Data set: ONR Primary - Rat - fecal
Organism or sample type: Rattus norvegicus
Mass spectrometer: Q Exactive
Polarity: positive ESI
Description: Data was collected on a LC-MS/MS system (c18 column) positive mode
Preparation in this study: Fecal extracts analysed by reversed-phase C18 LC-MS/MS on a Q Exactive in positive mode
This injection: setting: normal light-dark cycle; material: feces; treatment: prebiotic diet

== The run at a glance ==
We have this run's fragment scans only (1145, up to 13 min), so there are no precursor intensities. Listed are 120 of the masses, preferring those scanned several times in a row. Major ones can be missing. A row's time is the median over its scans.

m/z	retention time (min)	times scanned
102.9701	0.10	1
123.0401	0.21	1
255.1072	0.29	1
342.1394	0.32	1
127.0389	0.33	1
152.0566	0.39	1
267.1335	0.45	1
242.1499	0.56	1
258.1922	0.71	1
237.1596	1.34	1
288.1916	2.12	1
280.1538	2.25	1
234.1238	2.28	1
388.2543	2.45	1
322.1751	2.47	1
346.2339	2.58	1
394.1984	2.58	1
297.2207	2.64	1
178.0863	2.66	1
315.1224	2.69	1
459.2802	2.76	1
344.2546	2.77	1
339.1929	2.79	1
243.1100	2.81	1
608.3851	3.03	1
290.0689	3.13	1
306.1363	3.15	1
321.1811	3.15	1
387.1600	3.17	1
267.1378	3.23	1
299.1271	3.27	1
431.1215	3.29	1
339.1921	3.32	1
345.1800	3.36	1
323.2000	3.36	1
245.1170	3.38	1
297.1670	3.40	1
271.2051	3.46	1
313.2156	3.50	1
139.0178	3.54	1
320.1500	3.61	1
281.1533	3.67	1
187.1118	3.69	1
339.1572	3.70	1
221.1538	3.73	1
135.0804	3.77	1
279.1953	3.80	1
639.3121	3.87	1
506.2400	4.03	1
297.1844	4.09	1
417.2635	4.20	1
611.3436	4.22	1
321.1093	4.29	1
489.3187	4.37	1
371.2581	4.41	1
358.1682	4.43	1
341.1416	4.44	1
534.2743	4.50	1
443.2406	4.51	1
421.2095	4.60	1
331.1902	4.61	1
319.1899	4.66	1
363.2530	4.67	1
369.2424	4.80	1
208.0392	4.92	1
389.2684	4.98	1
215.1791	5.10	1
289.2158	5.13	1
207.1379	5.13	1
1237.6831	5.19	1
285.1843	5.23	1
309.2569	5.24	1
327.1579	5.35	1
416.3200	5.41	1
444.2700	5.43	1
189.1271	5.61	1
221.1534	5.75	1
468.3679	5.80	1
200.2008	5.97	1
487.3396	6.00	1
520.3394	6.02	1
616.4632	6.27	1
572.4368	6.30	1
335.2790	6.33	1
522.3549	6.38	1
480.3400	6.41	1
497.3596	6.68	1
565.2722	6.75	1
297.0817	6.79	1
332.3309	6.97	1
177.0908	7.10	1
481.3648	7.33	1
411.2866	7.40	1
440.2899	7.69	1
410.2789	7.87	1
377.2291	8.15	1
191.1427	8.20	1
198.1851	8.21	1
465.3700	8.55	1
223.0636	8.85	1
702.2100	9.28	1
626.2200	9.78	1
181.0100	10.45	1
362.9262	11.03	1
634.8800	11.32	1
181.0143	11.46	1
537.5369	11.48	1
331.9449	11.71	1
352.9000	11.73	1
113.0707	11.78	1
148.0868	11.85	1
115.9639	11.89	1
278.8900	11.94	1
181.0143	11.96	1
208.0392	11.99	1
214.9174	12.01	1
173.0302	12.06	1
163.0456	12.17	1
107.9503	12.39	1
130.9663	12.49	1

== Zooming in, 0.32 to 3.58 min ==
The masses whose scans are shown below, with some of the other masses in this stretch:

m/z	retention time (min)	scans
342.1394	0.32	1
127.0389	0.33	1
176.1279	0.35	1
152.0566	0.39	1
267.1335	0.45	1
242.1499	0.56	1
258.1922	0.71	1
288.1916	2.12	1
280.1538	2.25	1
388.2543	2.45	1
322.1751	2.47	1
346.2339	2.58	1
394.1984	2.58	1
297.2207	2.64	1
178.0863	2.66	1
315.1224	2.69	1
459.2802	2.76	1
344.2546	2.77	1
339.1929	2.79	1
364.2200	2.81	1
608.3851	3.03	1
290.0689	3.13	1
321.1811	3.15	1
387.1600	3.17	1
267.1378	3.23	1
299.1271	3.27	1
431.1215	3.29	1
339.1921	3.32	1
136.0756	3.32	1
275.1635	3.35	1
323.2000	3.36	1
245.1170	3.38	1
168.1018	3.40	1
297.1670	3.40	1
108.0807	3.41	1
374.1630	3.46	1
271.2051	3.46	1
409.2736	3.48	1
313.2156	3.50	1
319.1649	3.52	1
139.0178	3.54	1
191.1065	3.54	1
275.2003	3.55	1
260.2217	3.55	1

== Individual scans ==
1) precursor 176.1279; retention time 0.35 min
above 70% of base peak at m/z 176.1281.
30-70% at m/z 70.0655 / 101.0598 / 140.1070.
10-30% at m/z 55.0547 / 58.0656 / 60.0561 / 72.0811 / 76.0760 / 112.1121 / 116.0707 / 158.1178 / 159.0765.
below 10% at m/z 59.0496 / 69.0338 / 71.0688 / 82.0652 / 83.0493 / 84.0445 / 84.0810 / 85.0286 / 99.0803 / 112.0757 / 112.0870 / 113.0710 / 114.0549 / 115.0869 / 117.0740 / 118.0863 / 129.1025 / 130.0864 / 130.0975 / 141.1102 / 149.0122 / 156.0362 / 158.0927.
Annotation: Likely formula C8H17NO3 ([M+H]+, ion C8H18NO3+).
Assigned peaks:
- 176.1281 = C8H18NO3+ (precursor)
- 158.1178 = C8H16NO2+
- 140.1070 = C8H14NO+
- 130.0864 = C6H12NO2+
- 118.0863 = C5H12NO2+
- 116.0707 = C5H10NO2+
- 114.0549 = C5H8NO2+
- 112.1121 = C7H14N+
- 112.0757 = C6H10NO+
- 101.0598 = C5H9O2+
- 84.0810 = C5H10N+
- 83.0493 = C5H7O+
- 82.0652 = C5H8N+
- 76.0760 = C3H10NO+
- 72.0811 = C4H10N+
- 70.0655 = C4H8N+
- 69.0338 = C4H5O+
- 59.0496 = C3H7O+
- 58.0656 = C3H8N+
- 55.0547 = C4H7+
Ranked candidates for C8H17NO3 [M+H]+:
- 33% 5-(2-hydroxypropylamino)pentanoic acid, CC(O)CNCCCCC(=O)O
- 6% 5-(1-hydroxypropan-2-ylamino)pentanoic acid, CC(CO)NCCCCC(=O)O
- 61% other

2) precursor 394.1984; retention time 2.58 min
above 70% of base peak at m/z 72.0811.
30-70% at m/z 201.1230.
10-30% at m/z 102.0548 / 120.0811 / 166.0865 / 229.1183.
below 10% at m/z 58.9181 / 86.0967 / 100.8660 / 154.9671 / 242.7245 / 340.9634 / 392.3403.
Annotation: Likely formula C19H27N3O6 ([M+H]+, ion C19H28N3O6+).
Assigned peaks:
- 229.1183 = C10H17N2O4+
- 201.1230 = C9H17N2O3+
- 166.0865 = C9H12NO2+
- 120.0811 = C8H10N+
- 102.0548 = C4H8NO2+
- 86.0967 = C5H12N+
- 72.0811 = C4H10N+
Ranked candidates for C19H27N3O6 [M+H]+:
- 15% Glu-Val-Phe, CC(C)C(NC(=O)C(N)CCC(=O)O)C(=O)NC(Cc1ccccc1)C(=O)O
- 7% Val-Glu-Phe, CC(C)C(N)C(=O)NC(CCC(=O)O)C(=O)NC(Cc1ccccc1)C(=O)O
- 7% CC(C)C(NC(=O)CCC(N)C(=O)O)C(=O)NC(Cc1ccccc1)C(=O)O (in silico)
- 71% other

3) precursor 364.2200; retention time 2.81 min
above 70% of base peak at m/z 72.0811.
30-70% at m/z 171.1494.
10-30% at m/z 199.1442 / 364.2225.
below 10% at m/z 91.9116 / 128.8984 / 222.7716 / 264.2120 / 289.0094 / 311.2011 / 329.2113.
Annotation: [M+Na]+ of C17H31N3O4: diprotin A, CCC(C)C(N)C(=O)N1CCCC1C(=O)NC(C(=O)O)C(C)CC, or an isomer much like it. Likely class: Carboxylic acids and derivatives. Another ion of the same compound would help confirm this.
Assigned peaks:
- 364.2225 = C17H31N3NaO4+ (precursor)
- 199.1442 = C10H19N2O2+
- 171.1494 = C9H19N2O+
- 72.0811 = C4H10N+

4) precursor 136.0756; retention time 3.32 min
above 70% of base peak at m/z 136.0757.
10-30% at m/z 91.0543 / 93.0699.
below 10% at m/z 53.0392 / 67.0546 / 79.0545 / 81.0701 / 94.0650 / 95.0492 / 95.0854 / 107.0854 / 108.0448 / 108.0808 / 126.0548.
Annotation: Composition C8H10NO+; not identified further. Possibly formed in the source.
Assigned peaks:
- 136.0757 = C8H10NO+ (precursor)
- 108.0808 = C7H10N+
- 108.0448 = C6H6NO+
- 95.0492 = C6H7O+
- 94.0650 = C6H8N+
- 93.0699 = C7H9+
- 91.0543 = C7H7+
- 81.0701 = C6H9+
- 79.0545 = C6H7+
- 67.0546 = C5H7+
- 53.0392 = C4H5+

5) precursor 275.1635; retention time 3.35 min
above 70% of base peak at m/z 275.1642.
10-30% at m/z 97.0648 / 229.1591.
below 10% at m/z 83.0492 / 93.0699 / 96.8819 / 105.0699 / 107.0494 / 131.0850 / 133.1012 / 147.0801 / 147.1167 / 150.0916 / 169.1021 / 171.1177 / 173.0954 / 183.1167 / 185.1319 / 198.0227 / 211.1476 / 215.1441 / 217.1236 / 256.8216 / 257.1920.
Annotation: Composition C17H23O3+; not identified further.
Assigned peaks:
- 275.1642 = C17H23O3+ (precursor)
- 229.1591 = C16H21O+
- 215.1441 = C15H19O+
- 211.1476 = C16H19+
- 185.1319 = C14H17+
- 183.1167 = C14H15+
- 173.0954 = C12H13O+
- 171.1177 = C13H15+
- 169.1021 = C13H13+
- 147.1167 = C11H15+
- 147.0801 = C10H11O+
- 133.1012 = C10H13+
- 131.0850 = C10H11+
- 107.0494 = C7H7O+
- 105.0699 = C8H9+
- 97.0648 = C6H9O+
- 93.0699 = C7H9+
- 83.0492 = C5H7O+

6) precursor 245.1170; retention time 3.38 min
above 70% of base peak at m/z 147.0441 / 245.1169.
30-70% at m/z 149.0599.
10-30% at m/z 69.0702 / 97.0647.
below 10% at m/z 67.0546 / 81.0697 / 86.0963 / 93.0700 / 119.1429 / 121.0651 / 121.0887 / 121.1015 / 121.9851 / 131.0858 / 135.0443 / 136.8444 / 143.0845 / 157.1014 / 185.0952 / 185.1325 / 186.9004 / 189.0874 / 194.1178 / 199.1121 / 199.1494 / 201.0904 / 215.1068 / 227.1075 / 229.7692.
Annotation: Level 4: C15H17O3+.
Assigned peaks:
- 245.1169 = C15H17O3+ (precursor)
- 227.1075 = C15H15O2+
- 215.1068 = C14H15O2+
- 201.0904 = C13H13O2+
- 199.1121 = C14H15O+
- 157.1014 = C12H13+
- 149.0599 = C9H9O2+
- 147.0441 = C9H7O2+
- 135.0443 = C8H7O2+
- 131.0858 = C10H11+
- 121.1015 = C9H13+
- 121.0651 = C8H9O+
- 97.0647 = C6H9O+
- 93.0700 = C7H9+
- 81.0697 = C6H9+
- 69.0702 = C5H9+
- 67.0546 = C5H7+

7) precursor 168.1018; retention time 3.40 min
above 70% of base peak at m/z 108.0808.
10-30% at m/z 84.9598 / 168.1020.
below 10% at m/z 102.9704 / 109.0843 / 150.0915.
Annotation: Likely formula C9H13NO2 ([M+H]+, ion C9H14NO2+).
Assigned peaks:
- 168.1020 = C9H14NO2+ (precursor)
- 150.0915 = C9H12NO+
- 108.0808 = C7H10N+

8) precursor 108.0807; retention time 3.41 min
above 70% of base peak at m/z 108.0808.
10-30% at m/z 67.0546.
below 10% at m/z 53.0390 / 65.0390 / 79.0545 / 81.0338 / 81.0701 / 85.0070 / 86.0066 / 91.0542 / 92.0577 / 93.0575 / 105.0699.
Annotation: Composition C7H10N+; not identified further.
Assigned peaks:
- 108.0808 = C7H10N+ (precursor)
- 93.0575 = C6H7N+•
- 91.0542 = C7H7+
- 81.0701 = C6H9+
- 79.0545 = C6H7+
- 67.0546 = C5H7+
- 65.0390 = C5H5+
- 53.0390 = C4H5+

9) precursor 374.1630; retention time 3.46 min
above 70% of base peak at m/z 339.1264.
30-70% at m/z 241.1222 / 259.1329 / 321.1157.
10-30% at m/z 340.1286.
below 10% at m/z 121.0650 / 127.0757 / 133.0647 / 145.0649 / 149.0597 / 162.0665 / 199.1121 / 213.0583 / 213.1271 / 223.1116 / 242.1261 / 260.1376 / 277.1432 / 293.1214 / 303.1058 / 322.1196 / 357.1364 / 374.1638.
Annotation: Composition C17H28NO6S+; not identified further.
Assigned peaks:
- 374.1638 = C17H28NO6S+ (precursor)
- 357.1364 = C17H25O6S+
- 339.1264 = C17H23O5S+
- 321.1157 = C17H21O4S+
- 293.1214 = C16H21O3S+
- 277.1432 = C16H21O4+
- 259.1329 = C16H19O3+
- 241.1222 = C16H17O2+
- 213.1271 = C15H17O+
- 213.0583 = C10H13O3S+
- 199.1121 = C14H15O+
- 145.0649 = C10H9O+
- 121.0650 = C8H9O+

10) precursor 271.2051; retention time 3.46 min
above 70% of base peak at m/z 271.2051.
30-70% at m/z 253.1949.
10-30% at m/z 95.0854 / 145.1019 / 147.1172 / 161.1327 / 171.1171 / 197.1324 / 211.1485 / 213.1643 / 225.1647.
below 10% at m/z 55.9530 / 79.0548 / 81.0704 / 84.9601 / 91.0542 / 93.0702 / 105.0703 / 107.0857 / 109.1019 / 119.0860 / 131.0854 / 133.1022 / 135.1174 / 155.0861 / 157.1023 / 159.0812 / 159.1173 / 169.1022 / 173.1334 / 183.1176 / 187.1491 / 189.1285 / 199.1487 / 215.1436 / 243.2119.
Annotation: Composition C19H27O+; not identified further. Likely class: Steroids and steroid derivatives.
Assigned peaks:
- 271.2051 = C19H27O+ (precursor)
- 253.1949 = C19H25+
- 243.2119 = C18H27+
- 225.1647 = C17H21+
- 215.1436 = C15H19O+
- 213.1643 = C16H21+
- 211.1485 = C16H19+
- 199.1487 = C15H19+
- 197.1324 = C15H17+
- 189.1285 = C13H17O+
- 187.1491 = C14H19+
- 183.1176 = C14H15+
- 173.1334 = C13H17+
- 171.1171 = C13H15+
- 169.1022 = C13H13+
- 161.1327 = C12H17+
- 159.1173 = C12H15+
- 159.0812 = C11H11O+
- 155.0861 = C12H11+
- 147.1172 = C11H15+
- 145.1019 = C11H13+
- 135.1174 = C10H15+
- 133.1022 = C10H13+
- 131.0854 = C10H11+
- 119.0860 = C9H11+
- 109.1019 = C8H13+
- 107.0857 = C8H11+
- 105.0703 = C8H9+
- 95.0854 = C7H11+
- 93.0702 = C7H9+
- 91.0542 = C7H7+
- 81.0704 = C6H9+
- 79.0548 = C6H7+

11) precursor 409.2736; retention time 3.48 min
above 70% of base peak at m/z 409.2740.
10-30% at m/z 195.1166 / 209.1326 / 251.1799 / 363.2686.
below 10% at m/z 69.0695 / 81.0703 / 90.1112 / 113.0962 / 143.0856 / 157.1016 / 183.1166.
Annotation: Composition C27H37O3+; not identified further.
Assigned peaks:
- 409.2740 = C27H37O3+ (precursor)
- 363.2686 = C26H35O+
- 251.1799 = C19H23+
- 209.1326 = C16H17+
- 195.1166 = C15H15+
- 183.1166 = C14H15+
- 157.1016 = C12H13+
- 143.0856 = C11H11+
- 113.0962 = C7H13O+
- 81.0703 = C6H9+
- 69.0695 = C5H9+

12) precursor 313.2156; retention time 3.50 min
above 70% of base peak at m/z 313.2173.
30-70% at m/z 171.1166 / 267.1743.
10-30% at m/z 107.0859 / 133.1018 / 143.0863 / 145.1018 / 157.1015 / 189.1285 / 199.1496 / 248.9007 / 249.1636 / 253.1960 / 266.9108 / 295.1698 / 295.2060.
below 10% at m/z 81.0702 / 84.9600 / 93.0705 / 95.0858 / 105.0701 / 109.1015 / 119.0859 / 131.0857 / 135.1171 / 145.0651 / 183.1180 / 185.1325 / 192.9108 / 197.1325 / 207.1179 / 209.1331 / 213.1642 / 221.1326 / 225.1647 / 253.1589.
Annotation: Composition C21H29O2+; not identified further.
Assigned peaks:
- 313.2173 = C21H29O2+ (precursor)
- 295.2060 = C21H27O+
- 267.1743 = C19H23O+
- 253.1960 = C19H25+
- 253.1589 = C18H21O+
- 249.1636 = C19H21+
- 225.1647 = C17H21+
- 213.1642 = C16H21+
- 209.1331 = C16H17+
- 197.1325 = C15H17+
- 189.1285 = C13H17O+
- 185.1325 = C14H17+
- 171.1166 = C13H15+
- 157.1015 = C12H13+
- 145.1018 = C11H13+
- 145.0651 = C10H9O+
- 143.0863 = C11H11+
- 135.1171 = C10H15+
- 133.1018 = C10H13+
- 131.0857 = C10H11+
- 119.0859 = C9H11+
- 109.1015 = C8H13+
- 107.0859 = C8H11+
- 105.0701 = C8H9+
- 95.0858 = C7H11+
- 93.0705 = C7H9+
- 81.0702 = C6H9+

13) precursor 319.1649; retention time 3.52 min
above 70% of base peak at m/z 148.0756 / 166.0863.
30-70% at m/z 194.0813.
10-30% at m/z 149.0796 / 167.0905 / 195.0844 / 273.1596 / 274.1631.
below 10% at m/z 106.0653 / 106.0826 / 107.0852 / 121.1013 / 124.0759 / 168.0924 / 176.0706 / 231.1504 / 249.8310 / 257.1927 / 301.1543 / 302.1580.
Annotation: Likely formula C17H22N2O4 ([M+H]+, ion C17H23N2O4+).
Assigned peaks:
- 301.1543 = C17H21N2O3+
- 273.1596 = C16H21N2O2+
- 194.0813 = C10H12NO3+
- 176.0706 = C10H10NO2+
- 166.0863 = C9H12NO2+
- 148.0756 = C9H10NO+

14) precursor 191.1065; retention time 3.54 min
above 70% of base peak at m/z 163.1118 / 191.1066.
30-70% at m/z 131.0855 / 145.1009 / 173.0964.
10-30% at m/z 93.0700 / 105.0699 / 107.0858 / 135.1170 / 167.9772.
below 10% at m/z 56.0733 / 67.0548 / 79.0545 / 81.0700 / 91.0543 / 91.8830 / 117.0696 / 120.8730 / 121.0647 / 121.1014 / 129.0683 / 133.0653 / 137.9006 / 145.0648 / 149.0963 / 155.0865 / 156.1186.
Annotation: Composition C12H15O2+; not identified further.
Assigned peaks:
- 191.1066 = C12H15O2+ (precursor)
- 173.0964 = C12H13O+
- 163.1118 = C11H15O+
- 155.0865 = C12H11+
- 149.0963 = C10H13O+
- 145.1009 = C11H13+
- 145.0648 = C10H9O+
- 135.1170 = C10H15+
- 133.0653 = C9H9O+
- 131.0855 = C10H11+
- 121.1014 = C9H13+
- 121.0647 = C8H9O+
- 117.0696 = C9H9+
- 107.0858 = C8H11+
- 105.0699 = C8H9+
- 93.0700 = C7H9+
- 91.0543 = C7H7+
- 81.0700 = C6H9+
- 79.0545 = C6H7+
- 67.0548 = C5H7+

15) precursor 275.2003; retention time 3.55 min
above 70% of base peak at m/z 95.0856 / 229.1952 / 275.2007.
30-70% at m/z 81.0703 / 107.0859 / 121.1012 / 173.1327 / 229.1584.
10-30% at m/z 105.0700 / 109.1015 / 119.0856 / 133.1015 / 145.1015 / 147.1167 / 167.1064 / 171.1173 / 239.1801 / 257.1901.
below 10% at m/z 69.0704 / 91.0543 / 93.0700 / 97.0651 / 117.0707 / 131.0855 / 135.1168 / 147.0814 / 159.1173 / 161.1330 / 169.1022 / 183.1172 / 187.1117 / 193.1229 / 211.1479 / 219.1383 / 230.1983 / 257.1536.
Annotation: Composition C18H27O2+; not identified further.
Assigned peaks:
- 275.2007 = C18H27O2+ (precursor)
- 257.1901 = C18H25O+
- 239.1801 = C18H23+
- 229.1952 = C17H25+
- 229.1584 = C16H21O+
- 219.1383 = C14H19O2+
- 211.1479 = C16H19+
- 193.1229 = C12H17O2+
- 187.1117 = C13H15O+
- 173.1327 = C13H17+
- 171.1173 = C13H15+
- 167.1064 = C10H15O2+
- 161.1330 = C12H17+
- 159.1173 = C12H15+
- 147.1167 = C11H15+
- 147.0814 = C10H11O+
- 145.1015 = C11H13+
- 135.1168 = C10H15+
- 133.1015 = C10H13+
- 131.0855 = C10H11+
- 121.1012 = C9H13+
- 119.0856 = C9H11+
- 117.0707 = C9H9+
- 109.1015 = C8H13+
- 107.0859 = C8H11+
- 105.0700 = C8H9+
- 97.0651 = C6H9O+
- 95.0856 = C7H11+
- 93.0700 = C7H9+
- 91.0543 = C7H7+
- 81.0703 = C6H9+
- 69.0704 = C5H9+

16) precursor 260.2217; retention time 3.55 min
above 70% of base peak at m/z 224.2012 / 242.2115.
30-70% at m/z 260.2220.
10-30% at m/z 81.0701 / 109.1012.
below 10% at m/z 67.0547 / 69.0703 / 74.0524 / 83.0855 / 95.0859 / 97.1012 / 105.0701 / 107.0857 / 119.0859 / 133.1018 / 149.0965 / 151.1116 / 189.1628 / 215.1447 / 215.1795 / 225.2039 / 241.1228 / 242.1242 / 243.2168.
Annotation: Likely formula C14H29NO3 ([M+H]+, ion C14H30NO3+). Likely class: Fatty Acyls.
Assigned peaks:
- 260.2220 = C14H30NO3+ (precursor)
- 242.2115 = C14H28NO2+
- 224.2012 = C14H26NO+
- 133.1018 = C10H13+
- 119.0859 = C9H11+
- 109.1012 = C8H13+
- 107.0857 = C8H11+
- 97.1012 = C7H13+
- 95.0859 = C7H11+
- 83.0855 = C6H11+
- 81.0701 = C6H9+
- 69.0703 = C5H9+
- 67.0547 = C5H7+

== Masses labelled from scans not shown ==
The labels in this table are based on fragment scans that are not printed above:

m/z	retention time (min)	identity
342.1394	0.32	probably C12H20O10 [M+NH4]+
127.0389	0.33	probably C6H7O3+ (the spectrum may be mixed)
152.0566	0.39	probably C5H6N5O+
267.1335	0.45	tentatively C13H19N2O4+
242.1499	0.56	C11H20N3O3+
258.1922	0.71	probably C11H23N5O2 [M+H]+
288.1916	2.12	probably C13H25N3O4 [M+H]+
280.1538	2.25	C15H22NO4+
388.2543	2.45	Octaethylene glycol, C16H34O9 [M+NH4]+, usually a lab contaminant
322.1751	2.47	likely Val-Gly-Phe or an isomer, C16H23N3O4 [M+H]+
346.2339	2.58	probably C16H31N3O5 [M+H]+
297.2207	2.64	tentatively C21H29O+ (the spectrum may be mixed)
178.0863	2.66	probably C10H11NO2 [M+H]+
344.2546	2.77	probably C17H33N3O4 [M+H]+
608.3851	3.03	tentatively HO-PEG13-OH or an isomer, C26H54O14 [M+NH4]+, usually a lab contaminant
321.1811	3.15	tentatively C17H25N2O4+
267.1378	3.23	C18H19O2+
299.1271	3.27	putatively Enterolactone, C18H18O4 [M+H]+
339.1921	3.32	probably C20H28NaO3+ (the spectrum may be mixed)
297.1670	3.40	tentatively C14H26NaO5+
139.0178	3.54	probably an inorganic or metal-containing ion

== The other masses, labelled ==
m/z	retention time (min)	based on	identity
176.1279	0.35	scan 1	probably C8H17NO3 [M+H]+
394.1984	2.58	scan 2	probably C19H27N3O6 [M+H]+
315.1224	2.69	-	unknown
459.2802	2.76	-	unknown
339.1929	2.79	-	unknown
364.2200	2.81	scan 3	likely diprotin A or an isomer, C17H31N3O4 [M+Na]+
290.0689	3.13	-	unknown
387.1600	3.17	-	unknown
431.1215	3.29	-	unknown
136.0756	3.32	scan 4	C8H10NO+
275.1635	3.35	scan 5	C17H23O3+
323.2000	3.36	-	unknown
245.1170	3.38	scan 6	C15H17O3+
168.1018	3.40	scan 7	probably C9H13NO2 [M+H]+
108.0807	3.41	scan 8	C7H10N+
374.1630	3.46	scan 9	C17H28NO6S+
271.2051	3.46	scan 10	C19H27O+
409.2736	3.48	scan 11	C27H37O3+
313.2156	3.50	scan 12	C21H29O2+
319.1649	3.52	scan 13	probably C17H22N2O4 [M+H]+
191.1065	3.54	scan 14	C12H15O2+
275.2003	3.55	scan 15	C18H27O2+
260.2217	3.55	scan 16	probably C14H29NO3 [M+H]+